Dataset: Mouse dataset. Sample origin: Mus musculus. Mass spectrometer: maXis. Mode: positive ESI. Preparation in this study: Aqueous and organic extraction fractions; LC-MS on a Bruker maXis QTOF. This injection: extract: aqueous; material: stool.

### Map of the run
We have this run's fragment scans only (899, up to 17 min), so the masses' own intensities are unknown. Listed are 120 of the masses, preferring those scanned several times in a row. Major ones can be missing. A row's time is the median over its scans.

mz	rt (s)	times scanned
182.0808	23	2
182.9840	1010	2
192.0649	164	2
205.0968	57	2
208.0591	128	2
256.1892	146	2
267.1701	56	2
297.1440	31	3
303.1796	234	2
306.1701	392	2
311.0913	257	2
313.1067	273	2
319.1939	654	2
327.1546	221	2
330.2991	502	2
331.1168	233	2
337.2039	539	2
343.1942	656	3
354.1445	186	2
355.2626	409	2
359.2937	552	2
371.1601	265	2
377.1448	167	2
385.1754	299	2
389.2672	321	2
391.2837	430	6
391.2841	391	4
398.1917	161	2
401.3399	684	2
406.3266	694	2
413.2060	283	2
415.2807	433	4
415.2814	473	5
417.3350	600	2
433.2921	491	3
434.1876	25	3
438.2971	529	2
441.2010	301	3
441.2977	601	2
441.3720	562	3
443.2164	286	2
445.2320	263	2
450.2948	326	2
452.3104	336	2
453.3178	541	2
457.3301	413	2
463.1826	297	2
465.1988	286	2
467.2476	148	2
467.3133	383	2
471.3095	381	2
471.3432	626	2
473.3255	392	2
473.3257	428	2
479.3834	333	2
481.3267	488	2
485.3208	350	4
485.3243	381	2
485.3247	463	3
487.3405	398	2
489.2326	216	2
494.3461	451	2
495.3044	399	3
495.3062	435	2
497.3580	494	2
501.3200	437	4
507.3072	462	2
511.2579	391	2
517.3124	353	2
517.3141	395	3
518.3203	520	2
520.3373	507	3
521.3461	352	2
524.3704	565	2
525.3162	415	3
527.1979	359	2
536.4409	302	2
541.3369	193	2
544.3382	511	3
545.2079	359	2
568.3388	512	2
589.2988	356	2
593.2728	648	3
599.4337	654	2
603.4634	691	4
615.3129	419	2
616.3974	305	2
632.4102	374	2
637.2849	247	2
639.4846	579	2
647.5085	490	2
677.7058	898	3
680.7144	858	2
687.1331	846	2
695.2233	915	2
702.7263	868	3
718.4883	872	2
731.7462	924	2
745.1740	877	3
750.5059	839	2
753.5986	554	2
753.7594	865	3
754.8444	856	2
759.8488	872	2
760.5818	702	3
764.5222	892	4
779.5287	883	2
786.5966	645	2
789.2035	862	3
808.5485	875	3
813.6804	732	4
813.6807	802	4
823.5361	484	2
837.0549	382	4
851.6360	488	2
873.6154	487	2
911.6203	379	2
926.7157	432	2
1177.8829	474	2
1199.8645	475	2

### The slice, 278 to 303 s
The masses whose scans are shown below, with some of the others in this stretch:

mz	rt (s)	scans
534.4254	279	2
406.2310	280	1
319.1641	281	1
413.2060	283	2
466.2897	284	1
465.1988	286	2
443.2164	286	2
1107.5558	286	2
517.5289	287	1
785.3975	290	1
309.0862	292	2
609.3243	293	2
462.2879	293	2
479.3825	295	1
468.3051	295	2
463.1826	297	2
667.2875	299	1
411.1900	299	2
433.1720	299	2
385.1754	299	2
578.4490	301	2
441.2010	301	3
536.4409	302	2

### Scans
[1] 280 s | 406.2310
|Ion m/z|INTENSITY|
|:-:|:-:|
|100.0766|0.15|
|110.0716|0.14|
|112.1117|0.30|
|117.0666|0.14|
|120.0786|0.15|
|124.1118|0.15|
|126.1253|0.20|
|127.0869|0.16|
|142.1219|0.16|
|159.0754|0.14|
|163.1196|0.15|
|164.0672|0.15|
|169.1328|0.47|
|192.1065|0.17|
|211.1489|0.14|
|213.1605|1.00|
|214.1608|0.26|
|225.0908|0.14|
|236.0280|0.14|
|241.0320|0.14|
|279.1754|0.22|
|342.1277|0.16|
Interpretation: Small ions: 127.0869 C6H11N2O+, 124.1118 C8H14N+, 112.1117 C7H14N+.

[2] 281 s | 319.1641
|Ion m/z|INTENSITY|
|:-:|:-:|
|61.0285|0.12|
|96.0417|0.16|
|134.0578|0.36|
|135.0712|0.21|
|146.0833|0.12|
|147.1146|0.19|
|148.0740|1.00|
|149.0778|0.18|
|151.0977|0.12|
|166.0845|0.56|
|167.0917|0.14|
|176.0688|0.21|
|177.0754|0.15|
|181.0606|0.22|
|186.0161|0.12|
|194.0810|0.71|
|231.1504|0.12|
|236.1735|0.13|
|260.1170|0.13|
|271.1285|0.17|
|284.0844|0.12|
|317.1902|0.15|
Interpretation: C17H23N2O4+; most likely C17H22N2O4 as [M+H]+. No structure assigned. A better scan would help confirm this.
Peaks: m/z 61.0285 C2H5O2+; m/z 146.0833 C9H10N2+•; m/z 148.0740 C9H10NO+; m/z 151.0977 C9H13NO+•; m/z 166.0845 C9H12NO2+; m/z 176.0688 C10H10NO2+; m/z 181.0606 C8H9N2O3+; m/z 194.0810 C10H12NO3+

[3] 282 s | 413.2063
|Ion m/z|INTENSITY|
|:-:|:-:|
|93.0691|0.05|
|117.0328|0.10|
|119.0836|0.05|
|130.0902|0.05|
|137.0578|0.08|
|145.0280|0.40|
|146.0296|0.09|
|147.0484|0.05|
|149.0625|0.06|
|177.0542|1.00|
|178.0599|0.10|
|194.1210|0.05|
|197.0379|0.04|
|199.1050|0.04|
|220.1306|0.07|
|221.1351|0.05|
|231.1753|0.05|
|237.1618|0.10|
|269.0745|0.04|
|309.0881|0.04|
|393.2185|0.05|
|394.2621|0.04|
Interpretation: C23H29N2O5+; most likely C23H28N2O5 as [M+H]+. No structure assigned.
Peaks: m/z 93.0691 C7H9+; m/z 117.0328 C8H5O+; m/z 137.0578 C8H9O2+; m/z 145.0280 C9H5O2+; m/z 177.0542 C10H9O3+; m/z 220.1306 C13H18NO2+; m/z 237.1618 C18H21+

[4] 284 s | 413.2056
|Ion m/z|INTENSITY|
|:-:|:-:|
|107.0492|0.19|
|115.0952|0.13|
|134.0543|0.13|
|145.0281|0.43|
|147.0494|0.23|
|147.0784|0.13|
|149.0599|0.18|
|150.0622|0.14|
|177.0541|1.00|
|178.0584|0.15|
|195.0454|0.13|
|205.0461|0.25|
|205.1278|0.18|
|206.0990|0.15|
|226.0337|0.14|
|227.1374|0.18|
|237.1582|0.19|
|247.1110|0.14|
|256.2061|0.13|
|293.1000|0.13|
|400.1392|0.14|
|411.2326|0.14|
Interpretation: Tentative composition C23H29N2O5+.
Peaks: m/z 107.0492 C7H7O+; m/z 145.0281 C9H5O2+; m/z 149.0599 C9H9O2+; m/z 177.0541 C10H9O3+; m/z 227.1374 C11H19N2O3+; m/z 237.1582 C13H21N2O2+; m/z 247.1110 C18H15O+; m/z 256.2061 C18H26N+

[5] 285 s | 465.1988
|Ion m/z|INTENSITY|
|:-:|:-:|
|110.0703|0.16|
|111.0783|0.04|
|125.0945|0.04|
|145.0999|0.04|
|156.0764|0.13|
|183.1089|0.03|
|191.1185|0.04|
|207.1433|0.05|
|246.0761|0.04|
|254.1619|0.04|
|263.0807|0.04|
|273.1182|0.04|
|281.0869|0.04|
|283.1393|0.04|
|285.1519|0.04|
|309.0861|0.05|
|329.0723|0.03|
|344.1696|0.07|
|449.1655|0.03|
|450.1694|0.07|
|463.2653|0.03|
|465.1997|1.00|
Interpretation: C24H30N2NaO6+; most likely C24H30N2O6 as [M+Na]+. No structure assigned. This ion alone may not settle the call.
Peaks: m/z 111.0783 C5H12NaO+; m/z 125.0945 C8H13O+; m/z 145.0999 C11H13+; m/z 156.0764 C9H11NNa+; m/z 183.1089 C7H16N2NaO2+; m/z 246.0761 C13H12NO4+; m/z 263.0807 C16H11N2O2+; m/z 273.1182 C13H18N2NaO3+; m/z 281.0869 C14H14N2NaO3+; m/z 283.1393 C15H20N2NaO2+; m/z 309.0861 C17H13N2O4+; m/z 329.0723 C14H14N2NaO6+; m/z 449.1655 C23H26N2NaO6+ loss of CH4; m/z 465.1997 C24H30N2NaO6+ (precursor)

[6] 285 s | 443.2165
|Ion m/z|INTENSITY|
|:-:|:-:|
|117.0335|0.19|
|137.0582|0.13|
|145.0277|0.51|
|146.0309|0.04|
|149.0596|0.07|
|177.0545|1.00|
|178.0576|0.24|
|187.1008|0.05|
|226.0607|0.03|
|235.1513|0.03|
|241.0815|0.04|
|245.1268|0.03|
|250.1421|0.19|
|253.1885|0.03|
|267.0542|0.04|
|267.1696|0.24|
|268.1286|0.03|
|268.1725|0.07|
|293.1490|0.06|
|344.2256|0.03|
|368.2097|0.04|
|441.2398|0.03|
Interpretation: Appears at about the same time as scan 5, and together they fit one molecule, C24H30N2O6, as [M+Na]+ there and [M+H]+ here. That would make the ion C24H31N2O6+.
Peaks: m/z 117.0335 C8H5O+; m/z 137.0582 C8H9O2+; m/z 145.0277 C9H5O2+; m/z 149.0596 C9H9O2+; m/z 177.0545 C10H9O3+; m/z 250.1421 C14H20NO3+; m/z 267.1696 C14H23N2O3+; m/z 293.1490 C15H21N2O4+

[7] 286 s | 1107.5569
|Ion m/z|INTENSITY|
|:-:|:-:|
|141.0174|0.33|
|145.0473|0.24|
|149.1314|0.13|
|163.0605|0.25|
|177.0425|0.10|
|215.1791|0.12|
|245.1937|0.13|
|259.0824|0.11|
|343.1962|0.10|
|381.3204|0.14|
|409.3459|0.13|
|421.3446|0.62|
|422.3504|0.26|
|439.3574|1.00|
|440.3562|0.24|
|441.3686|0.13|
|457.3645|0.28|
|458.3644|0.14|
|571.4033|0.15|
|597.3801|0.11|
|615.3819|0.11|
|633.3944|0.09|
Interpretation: Tentatively CC1(C)CC2C3=CCC4C5(C)CCC(OC6OC(C(=O)O)C(O)C(O)C6OC6OC(CO)C(O)C(O)C6O)C(C)(CO)C5CCC4(C)C3(C)CCC2(C)C(OC2OCC(O)C(O)C2OC2OC(CO)C(O)C(O)C2O)C1O or a related isomer (C53H86O24, [M+H]+).
Peaks: m/z 141.0174 C6H5O4+; m/z 149.1314 C11H17+; m/z 163.0605 C6H11O5+; m/z 215.1791 C16H23+; m/z 343.1962 C14H31O9+; m/z 409.3459 C29H45O+; m/z 421.3446 C30H45O+; m/z 439.3574 C30H47O2+; m/z 441.3686 C30H49O2+; m/z 457.3645 C30H49O3+; m/z 615.3819 C36H55O8+; m/z 633.3944 C36H57O9+

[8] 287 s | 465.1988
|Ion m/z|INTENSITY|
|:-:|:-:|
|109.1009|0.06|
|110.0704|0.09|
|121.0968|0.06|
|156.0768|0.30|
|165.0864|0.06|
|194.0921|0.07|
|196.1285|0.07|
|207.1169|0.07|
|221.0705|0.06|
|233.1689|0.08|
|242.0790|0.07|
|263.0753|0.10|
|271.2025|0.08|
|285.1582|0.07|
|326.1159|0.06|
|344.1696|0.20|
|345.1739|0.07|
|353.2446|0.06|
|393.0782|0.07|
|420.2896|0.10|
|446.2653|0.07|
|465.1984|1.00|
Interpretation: C24H30N2NaO6+; most likely C24H30N2O6 as [M+Na]+. No structure assigned. This ion alone may not settle the call.
Peaks: m/z 109.1009 C8H13+; m/z 121.0968 C4H13N2O2+; m/z 156.0768 C9H11NNa+; m/z 165.0864 C5H13N2O4+; m/z 194.0921 C12H13NNa+; m/z 196.1285 C9H19NNaO2+; m/z 207.1169 C16H15+; m/z 221.0705 C14H9N2O+; m/z 263.0753 C11H14NNaO5+•; m/z 326.1159 C22H16NO2+; m/z 465.1984 C24H30N2NaO6+ (precursor)

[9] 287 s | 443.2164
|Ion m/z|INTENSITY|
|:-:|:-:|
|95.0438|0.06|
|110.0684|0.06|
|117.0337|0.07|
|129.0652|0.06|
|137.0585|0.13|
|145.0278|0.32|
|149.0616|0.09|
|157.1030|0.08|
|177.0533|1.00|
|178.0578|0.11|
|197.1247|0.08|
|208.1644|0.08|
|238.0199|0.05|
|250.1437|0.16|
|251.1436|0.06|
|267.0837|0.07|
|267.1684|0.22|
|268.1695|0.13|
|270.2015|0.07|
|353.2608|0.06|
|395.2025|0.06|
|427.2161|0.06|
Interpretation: Comes out with scan 5, and the two masses fit one molecule, C24H30N2O6, as [M+Na]+ there and [M+H]+ here. The ion is then C24H31N2O6+.
Peaks: m/z 117.0337 C8H5O+; m/z 129.0652 C5H9N2O2+; m/z 137.0585 C8H9O2+; m/z 145.0278 C9H5O2+; m/z 177.0533 C10H9O3+; m/z 250.1437 C14H20NO3+; m/z 251.1436 C18H19O+; m/z 267.0837 C13H15O6+; m/z 267.1684 C14H23N2O3+; m/z 268.1695 C18H22NO+

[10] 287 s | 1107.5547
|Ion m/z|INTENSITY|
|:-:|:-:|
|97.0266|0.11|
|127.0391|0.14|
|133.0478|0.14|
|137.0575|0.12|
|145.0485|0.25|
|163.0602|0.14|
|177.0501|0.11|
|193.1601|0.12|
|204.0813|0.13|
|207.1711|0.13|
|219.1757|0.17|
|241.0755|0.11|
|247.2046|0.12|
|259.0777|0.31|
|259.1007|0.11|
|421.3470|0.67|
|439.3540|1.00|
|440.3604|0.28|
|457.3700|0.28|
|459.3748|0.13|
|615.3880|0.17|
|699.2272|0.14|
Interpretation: Tentatively Soyasaponin A2, CC1(C)CC2C3=CCC4C5(C)CCC(OC6OC(C(=O)O)C(O)C(O)C6OC6OC(CO)C(O)C(O)C6O)C(C)(CO)C5CCC4(C)C3(C)CCC2(C)C(OC2OCC(O)C(OC3OC(CO)C(O)C(O)C3O)C2O)C1O or a related isomer (C53H86O24, [M+H]+).
Peaks: m/z 127.0391 C6H7O3+; m/z 133.0478 C5H9O4+; m/z 145.0485 C6H9O4+; m/z 163.0602 C6H11O5+; m/z 247.2046 C17H27O+; m/z 259.1007 C8H19O9+; m/z 439.3540 C30H47O2+; m/z 440.3604 C30H48O2+•; m/z 699.2272 C28H43O20+

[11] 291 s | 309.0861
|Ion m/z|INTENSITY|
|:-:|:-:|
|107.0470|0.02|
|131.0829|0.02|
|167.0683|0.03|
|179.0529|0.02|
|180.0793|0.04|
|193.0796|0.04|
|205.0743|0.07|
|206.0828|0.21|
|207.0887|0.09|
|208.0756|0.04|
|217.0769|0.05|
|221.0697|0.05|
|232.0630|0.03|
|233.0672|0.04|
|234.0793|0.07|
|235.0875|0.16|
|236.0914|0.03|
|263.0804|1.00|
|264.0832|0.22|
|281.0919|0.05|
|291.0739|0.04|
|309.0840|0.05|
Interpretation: [M+H]+ of C17H12N2O4, probably Flazin, O=C(O)c1cc2c([nH]c3ccccc32)c(-c2ccc(CO)o2)n1.
Peaks: m/z 205.0743 C14H9N2+; m/z 206.0828 C14H10N2+•; m/z 221.0697 C14H9N2O+ loss of C3H4O3; m/z 263.0804 C16H11N2O2+ loss of CH2O2; m/z 281.0919 C16H13N2O3+ loss of CO; m/z 309.0840 C17H13N2O4+ (precursor)
Possible structures for C17H12N2O4 [M+H]+ (probability): Flazin, O=C(O)c1cc2c([nH]c3ccccc32)c(-c2ccc(CO)o2)n1: 0.80; not listed: 0.20

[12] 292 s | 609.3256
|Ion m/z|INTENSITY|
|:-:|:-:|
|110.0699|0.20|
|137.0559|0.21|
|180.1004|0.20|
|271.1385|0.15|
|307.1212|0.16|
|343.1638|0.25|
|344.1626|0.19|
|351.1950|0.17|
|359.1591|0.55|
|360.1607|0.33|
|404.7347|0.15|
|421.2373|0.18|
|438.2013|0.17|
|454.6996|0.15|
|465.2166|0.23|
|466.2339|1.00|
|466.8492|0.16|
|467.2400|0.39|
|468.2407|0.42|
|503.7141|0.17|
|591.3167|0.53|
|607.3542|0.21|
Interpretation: C33H45N4O7+; most likely C33H44N4O7 as [M+H]+. No structure assigned. Class: Tetrapyrroles and derivatives. A better scan would help confirm this.
Peaks: m/z 110.0699 C5H8N3+; m/z 137.0559 C3H9N2O4+; m/z 180.1004 C10H14NO2+; m/z 271.1385 C11H19N4O4+; m/z 343.1638 C19H23N2O4+; m/z 344.1626 C23H22NO2+; m/z 351.1950 C23H27O3+; m/z 359.1591 C19H23N2O5+; m/z 360.1607 C14H24N4O7+•; m/z 438.2013 C24H28N3O5+; m/z 465.2166 C30H29N2O3+; m/z 468.2407 C30H32N2O3+•; m/z 591.3167 C33H43N4O6+ loss of H2O

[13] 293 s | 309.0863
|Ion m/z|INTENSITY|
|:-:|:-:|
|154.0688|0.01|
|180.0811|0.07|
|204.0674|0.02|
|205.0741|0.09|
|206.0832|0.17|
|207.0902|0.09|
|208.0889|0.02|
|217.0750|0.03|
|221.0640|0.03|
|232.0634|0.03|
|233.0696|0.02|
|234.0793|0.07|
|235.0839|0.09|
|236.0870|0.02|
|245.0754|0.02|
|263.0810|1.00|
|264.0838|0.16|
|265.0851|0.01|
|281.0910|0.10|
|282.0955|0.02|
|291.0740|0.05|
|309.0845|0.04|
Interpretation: [M+H]+ of C17H12N2O4, probably Flazin, O=C(O)c1cc2c([nH]c3ccccc32)c(-c2ccc(CO)o2)n1.
Peaks: m/z 180.0811 C13H10N+; m/z 205.0741 C14H9N2+; m/z 206.0832 C14H10N2+•; m/z 207.0902 C14H11N2+; m/z 235.0839 C15H11N2O+ loss of C2H2O3; m/z 263.0810 C16H11N2O2+ loss of CH2O2; m/z 281.0910 C16H13N2O3+ loss of CO; m/z 291.0740 C17H11N2O3+ loss of H2O; m/z 309.0845 C17H13N2O4+ (precursor)
Possible structures for C17H12N2O4 [M+H]+ (probability): Flazin, O=C(O)c1cc2c([nH]c3ccccc32)c(-c2ccc(CO)o2)n1: 0.81; not listed: 0.19

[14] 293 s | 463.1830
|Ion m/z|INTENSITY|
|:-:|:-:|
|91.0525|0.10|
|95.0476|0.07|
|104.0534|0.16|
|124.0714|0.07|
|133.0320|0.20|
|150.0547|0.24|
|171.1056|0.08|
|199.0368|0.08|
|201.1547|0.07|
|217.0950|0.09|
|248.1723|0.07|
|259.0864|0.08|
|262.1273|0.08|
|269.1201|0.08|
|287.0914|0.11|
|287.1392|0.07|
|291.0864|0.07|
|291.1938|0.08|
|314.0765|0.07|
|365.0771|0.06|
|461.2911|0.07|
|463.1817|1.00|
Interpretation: [M+Na]+ of C24H28N2O6; best candidate, uncertain: Diferuloyl putrescine, COc1cc(C=CC(=O)NCCCCNC(=O)C=Cc2ccc(O)c(OC)c2)ccc1O. This ion alone may not settle the call.
Peaks: m/z 95.0476 C6H7O+; m/z 124.0714 C5H11NNaO+; m/z 150.0547 C8H8NO2+; m/z 259.0864 C17H11N2O+; m/z 262.1273 C11H20NO6+; m/z 287.0914 C16H15O5+; m/z 291.0864 C15H15O6+; m/z 314.0765 C18H13NNaO3+; m/z 463.1817 C24H28N2NaO6+ (precursor)

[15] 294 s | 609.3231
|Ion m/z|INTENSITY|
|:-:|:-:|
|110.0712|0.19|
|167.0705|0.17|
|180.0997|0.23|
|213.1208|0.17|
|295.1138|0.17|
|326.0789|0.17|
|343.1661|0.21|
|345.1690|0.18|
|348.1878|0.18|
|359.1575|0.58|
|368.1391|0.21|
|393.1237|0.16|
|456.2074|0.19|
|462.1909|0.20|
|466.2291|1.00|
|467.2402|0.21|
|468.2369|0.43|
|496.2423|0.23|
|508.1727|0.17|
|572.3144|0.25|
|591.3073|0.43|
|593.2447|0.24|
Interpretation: C33H45N4O7+; most likely C33H44N4O7 as [M+H]+. No structure assigned. Class: Tetrapyrroles and derivatives. A better scan would help confirm this.
Peaks: m/z 110.0712 C5H8N3+; m/z 167.0705 C9H11O3+; m/z 213.1208 C10H17N2O3+; m/z 326.0789 C21H12NO3+; m/z 359.1575 C19H23N2O5+; m/z 456.2074 C24H30N3O6+; m/z 462.1909 C27H28NO6+; m/z 466.2291 C26H32N3O5+; m/z 467.2402 C28H35O6+; m/z 468.2369 C27H34NO6+

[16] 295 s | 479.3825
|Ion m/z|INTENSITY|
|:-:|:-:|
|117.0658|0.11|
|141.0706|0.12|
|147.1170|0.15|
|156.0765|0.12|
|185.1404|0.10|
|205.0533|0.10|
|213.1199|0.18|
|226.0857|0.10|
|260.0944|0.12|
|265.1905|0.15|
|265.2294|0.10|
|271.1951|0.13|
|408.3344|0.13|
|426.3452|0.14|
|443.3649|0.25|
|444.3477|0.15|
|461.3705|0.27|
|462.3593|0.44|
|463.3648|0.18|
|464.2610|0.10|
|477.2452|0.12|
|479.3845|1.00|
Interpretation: Tentative composition C28H51N2O4+.

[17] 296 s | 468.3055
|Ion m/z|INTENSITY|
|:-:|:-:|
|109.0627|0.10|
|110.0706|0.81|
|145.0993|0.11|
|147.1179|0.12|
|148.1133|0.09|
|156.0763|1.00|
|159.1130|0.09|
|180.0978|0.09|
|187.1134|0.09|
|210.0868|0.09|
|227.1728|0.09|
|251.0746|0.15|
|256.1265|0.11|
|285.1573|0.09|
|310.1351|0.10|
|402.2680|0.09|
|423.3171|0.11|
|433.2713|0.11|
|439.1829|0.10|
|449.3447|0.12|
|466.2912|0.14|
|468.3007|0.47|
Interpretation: Unassigned.

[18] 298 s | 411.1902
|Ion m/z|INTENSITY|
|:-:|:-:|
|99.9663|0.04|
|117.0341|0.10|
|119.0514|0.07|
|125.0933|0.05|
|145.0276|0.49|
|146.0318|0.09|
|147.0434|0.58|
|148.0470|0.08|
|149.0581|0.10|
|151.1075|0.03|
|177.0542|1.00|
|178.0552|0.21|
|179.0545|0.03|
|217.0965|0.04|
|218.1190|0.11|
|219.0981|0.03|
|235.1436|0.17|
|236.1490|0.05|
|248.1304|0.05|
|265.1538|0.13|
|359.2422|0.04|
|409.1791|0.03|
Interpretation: [M+H]+ of C23H26N2O5, probably COc1cc(C=CC(=O)NCCCCNC(=O)C=Cc2ccc(O)cc2)ccc1O.
Peaks: m/z 117.0341 C8H5O+; m/z 145.0276 C9H5O2+; m/z 147.0434 C9H7O2+ coumaroyl acylium; m/z 149.0581 C9H9O2+; m/z 177.0542 C10H9O3+ feruloyl acylium; m/z 235.1436 C13H19N2O2+ (*NCCCCNC(=O)C=Cc1ccc(O)cc1); m/z 265.1538 C14H21N2O3+
Possible structures for C23H26N2O5 [M+H]+ (probability): COc1cc(C=CC(=O)NCCCCNC(=O)C=Cc2ccc(O)cc2)ccc1O: 0.70; Coumaroyl feruloylputrescine, COc1cc(C=CC(=O)N(CCCCN)C(=O)C=Cc2ccc(O)cc2)ccc1O: 0.04; not listed: 0.26

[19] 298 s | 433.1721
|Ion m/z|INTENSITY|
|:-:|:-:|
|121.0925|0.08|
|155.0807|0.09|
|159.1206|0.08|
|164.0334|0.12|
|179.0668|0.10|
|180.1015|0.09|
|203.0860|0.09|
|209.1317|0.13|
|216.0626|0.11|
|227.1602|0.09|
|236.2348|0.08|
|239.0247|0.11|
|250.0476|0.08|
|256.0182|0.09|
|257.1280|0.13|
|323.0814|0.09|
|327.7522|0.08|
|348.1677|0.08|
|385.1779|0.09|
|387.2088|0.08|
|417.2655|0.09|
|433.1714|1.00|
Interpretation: Comes out with scan 18, and together they fit one molecule, C23H26N2O5, as [M+H]+ there and [M+Na]+ here. The ion is then C23H26N2NaO5+.
Peaks: m/z 155.0807 C7H11N2O2+; m/z 164.0334 C8H6NO3+; m/z 179.0668 C8H12NaO3+; m/z 180.1015 C10H14NO2+; m/z 203.0860 C16H11+; m/z 209.1317 C16H17+; m/z 216.0626 C10H11NNaO3+; m/z 433.1714 C23H26N2NaO5+ (precursor)

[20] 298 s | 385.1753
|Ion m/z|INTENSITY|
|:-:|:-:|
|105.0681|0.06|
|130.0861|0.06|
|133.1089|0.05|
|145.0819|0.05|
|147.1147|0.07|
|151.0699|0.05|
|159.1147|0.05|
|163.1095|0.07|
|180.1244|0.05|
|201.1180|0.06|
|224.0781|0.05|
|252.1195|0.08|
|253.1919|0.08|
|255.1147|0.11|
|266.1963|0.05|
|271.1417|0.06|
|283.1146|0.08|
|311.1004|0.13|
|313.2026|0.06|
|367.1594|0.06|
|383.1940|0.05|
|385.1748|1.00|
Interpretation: Tentative composition C21H25N2O5+.

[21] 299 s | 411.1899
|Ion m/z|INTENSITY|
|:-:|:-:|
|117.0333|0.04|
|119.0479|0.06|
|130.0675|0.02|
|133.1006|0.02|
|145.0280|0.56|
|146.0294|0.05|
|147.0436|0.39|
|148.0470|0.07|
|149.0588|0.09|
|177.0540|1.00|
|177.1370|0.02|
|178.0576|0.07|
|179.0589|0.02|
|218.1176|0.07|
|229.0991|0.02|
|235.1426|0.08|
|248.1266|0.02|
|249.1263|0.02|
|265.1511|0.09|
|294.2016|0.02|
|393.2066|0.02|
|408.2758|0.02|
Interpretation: [M+H]+ of C23H26N2O5, probably COc1cc(C=CC(=O)NCCCCNC(=O)C=Cc2ccc(O)cc2)ccc1O.
Peaks: m/z 117.0333 C8H5O+; m/z 119.0479 C8H7O+ (*C=Cc1ccc(O)cc1); m/z 145.0280 C9H5O2+; m/z 147.0436 C9H7O2+ coumaroyl acylium; m/z 149.0588 C9H9O2+; m/z 177.0540 C10H9O3+ feruloyl acylium; m/z 218.1176 C13H16NO2+ (*CCCCNC(=O)C=Cc1ccc(O)cc1); m/z 235.1426 C13H19N2O2+ (*NCCCCNC(=O)C=Cc1ccc(O)cc1)
Possible structures for C23H26N2O5 [M+H]+ (probability): COc1cc(C=CC(=O)NCCCCNC(=O)C=Cc2ccc(O)cc2)ccc1O: 0.71; Coumaroyl feruloylputrescine, COc1cc(C=CC(=O)N(CCCCN)C(=O)C=Cc2ccc(O)cc2)ccc1O: 0.04; not listed: 0.25

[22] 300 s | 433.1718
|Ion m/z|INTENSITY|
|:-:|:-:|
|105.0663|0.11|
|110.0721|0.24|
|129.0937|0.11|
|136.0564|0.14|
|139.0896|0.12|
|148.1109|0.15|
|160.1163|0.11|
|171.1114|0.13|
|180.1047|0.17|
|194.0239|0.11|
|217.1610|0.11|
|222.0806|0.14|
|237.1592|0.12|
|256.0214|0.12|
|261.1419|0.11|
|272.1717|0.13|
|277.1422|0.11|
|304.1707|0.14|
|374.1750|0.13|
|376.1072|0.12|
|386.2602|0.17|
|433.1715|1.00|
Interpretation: Appears at about the same time as scan 18, and together they fit one molecule, C23H26N2O5, as [M+H]+ there and [M+Na]+ here. That would make the ion C23H26N2NaO5+.

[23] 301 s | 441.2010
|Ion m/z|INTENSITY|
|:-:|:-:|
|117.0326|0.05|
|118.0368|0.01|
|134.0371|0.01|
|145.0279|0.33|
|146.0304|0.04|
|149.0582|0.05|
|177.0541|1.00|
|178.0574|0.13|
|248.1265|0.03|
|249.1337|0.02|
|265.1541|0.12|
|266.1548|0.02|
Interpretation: Comes out with scan 14, and the two masses fit one molecule, C24H28N2O6, as [M+Na]+ there and [M+H]+ here. [M+H]+, C24H28N2O6, COc1cc(C=CC(=O)NCCCCNC(=O)C=Cc2ccc(O)c(OC)c2)ccc1O, Diferuloyl putrescine [level 2].
Peaks: m/z 117.0326 C8H5O+; m/z 145.0279 C9H5O2+; m/z 149.0582 C9H9O2+ (*C=Cc1ccc(O)c(OC)c1); m/z 177.0541 C10H9O3+ feruloyl acylium; m/z 248.1265 C14H18NO3+ (*CCCCNC(=O)C=Cc1ccc(O)c(OC)c1); m/z 249.1337 C11H21O6+; m/z 265.1541 C14H21N2O3+ (*NCCCCNC(=O)C=Cc1ccc(O)c(OC)c1)

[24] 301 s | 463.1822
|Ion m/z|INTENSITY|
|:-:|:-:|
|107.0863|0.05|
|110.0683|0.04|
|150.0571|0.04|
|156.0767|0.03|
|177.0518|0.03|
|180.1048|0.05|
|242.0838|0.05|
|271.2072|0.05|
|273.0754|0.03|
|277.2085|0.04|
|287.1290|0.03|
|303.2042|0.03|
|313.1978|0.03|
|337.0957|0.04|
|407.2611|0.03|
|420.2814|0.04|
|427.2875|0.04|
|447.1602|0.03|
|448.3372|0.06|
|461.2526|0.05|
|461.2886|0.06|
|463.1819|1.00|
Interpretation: Appears at about the same time as scan 23, and the two masses fit one molecule, C24H28N2O6, as [M+H]+ there and [M+Na]+ here. So this ion is probably C24H28N2NaO6+.

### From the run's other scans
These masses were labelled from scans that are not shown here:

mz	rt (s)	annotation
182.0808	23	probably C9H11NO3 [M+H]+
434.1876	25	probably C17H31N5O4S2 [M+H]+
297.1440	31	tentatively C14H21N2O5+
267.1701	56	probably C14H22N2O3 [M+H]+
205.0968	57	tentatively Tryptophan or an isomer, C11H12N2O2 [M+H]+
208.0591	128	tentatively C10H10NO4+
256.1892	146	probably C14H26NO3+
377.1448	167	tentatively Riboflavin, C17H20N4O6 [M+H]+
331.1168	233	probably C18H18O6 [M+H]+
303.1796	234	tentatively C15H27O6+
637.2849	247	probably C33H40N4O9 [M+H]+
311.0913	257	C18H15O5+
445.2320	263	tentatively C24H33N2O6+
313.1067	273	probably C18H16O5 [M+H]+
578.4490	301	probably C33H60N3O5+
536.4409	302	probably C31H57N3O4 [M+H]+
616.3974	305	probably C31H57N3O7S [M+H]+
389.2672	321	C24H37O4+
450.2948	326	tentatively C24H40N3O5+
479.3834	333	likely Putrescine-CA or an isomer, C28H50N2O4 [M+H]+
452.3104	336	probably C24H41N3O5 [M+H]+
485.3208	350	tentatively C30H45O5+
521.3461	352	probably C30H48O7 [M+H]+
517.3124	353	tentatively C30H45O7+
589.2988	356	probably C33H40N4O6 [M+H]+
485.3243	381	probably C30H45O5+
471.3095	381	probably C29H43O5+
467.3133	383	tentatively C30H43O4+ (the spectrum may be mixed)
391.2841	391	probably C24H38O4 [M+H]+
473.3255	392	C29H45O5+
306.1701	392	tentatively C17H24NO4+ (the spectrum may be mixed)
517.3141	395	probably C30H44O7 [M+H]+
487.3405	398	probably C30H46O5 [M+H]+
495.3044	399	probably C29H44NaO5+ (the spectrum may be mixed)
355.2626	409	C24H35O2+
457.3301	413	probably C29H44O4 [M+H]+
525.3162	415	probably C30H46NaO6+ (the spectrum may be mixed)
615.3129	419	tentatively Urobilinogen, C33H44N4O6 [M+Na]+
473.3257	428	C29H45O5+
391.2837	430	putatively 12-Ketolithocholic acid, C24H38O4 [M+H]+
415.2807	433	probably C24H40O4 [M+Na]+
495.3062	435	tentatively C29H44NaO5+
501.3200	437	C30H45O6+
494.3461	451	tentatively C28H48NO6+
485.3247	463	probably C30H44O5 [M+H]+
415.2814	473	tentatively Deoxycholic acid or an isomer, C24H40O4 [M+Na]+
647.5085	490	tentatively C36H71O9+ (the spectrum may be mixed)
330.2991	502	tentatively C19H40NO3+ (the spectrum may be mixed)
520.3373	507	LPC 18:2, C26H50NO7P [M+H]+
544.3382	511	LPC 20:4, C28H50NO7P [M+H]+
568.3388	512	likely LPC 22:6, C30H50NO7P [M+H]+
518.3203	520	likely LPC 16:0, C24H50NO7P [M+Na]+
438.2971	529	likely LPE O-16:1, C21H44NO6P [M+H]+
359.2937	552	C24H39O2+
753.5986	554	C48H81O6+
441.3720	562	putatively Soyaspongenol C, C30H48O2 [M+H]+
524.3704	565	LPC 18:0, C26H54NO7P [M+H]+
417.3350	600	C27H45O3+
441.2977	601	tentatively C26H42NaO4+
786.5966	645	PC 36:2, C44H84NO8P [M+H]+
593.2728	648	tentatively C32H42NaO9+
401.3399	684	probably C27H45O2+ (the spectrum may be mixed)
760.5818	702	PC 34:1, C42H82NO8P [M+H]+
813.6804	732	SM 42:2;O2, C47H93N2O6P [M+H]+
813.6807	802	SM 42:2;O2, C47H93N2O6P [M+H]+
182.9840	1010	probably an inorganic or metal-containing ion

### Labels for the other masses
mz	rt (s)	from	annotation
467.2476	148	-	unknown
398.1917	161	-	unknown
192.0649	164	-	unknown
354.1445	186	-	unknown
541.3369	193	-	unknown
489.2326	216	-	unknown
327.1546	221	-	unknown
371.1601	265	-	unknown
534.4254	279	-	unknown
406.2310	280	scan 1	unknown
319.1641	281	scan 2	probably C17H22N2O4 [M+H]+
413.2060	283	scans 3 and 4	probably C23H28N2O5 [M+H]+
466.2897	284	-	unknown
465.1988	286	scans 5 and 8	probably C24H30N2O6 [M+Na]+
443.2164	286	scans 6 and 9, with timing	probably [M+H]+ of the molecule that gives 465.1988 (C24H30N2O6)
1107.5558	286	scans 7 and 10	tentatively CC1(C)CC2C3=CCC4C5(C)CCC(OC6OC(C(=O)O)C(O)C(O)C6OC6OC(CO)C(O)C(O)C6O)C(C)(CO)C5CCC4(C)C3(C)CCC2(C)C(OC2OCC(O)C(O)C2OC2OC(CO)C(O)C(O)C2O)C1O or an isomer, C53H86O24 [M+H]+
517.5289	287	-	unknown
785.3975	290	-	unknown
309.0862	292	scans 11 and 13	likely Flazin, C17H12N2O4 [M+H]+
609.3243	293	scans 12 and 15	probably C33H44N4O7 [M+H]+
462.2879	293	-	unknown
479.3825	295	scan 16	tentatively C28H51N2O4+
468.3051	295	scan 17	unknown
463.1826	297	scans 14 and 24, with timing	probably [M+Na]+ of the molecule that gives 441.2010 (putatively Diferuloyl putrescine)
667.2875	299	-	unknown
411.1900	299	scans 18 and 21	likely COc1cc(C=CC(=O)NCCCCNC(=O)C=Cc2ccc(O)cc2)ccc1O, C23H26N2O5 [M+H]+
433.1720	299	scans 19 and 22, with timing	probably [M+Na]+ of the molecule that gives 411.1900 (C23H26N2O5)
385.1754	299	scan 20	tentatively C21H25N2O5+
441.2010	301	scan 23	putatively Diferuloyl putrescine, C24H28N2O6 [M+H]+
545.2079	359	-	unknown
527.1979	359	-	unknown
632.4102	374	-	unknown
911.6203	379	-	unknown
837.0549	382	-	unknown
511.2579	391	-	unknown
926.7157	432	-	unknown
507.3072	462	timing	probably [M+Na]+ of the molecule that gives 485.3247 (C30H44O5)
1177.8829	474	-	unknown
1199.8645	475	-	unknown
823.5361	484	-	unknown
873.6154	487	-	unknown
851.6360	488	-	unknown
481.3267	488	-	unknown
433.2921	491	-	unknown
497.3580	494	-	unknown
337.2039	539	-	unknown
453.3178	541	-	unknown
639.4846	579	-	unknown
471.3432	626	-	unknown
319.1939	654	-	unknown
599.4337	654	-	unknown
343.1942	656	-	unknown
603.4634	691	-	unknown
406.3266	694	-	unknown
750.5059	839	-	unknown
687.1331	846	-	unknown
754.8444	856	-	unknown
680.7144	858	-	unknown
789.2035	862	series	probably a PEG-type polymer or detergent, in a series 44.026 Da apart in neutral mass
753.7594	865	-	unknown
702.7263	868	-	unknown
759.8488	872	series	probably a PEG-type polymer or detergent, in a series 44.026 Da apart in neutral mass
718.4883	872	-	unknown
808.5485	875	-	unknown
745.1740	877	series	probably a PEG-type polymer or detergent, in a series 44.026 Da apart in neutral mass
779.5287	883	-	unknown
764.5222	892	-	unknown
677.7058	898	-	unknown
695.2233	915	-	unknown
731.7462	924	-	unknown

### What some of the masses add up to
- At 286 s, 2 masses probably come from one molecule, C24H30N2O6: 465.1988 [M+Na]+ and 443.2164 [M+H]+.
- At 299 s, 2 masses probably come from one molecule, likely COc1cc(C=CC(=O)NCCCCNC(=O)C=Cc2ccc(O)cc2)ccc1O (C23H26N2O5): 411.1900 [M+H]+ and 433.1720 [M+Na]+.
- At 301 s, 2 masses probably come from one molecule, putatively Diferuloyl putrescine (C24H28N2O6): 441.2010 [M+H]+ and 463.1826 [M+Na]+.
- At 463 s, 2 masses probably come from one molecule, C30H44O5: 485.3247 [M+H]+ and 507.3072 [M+Na]+.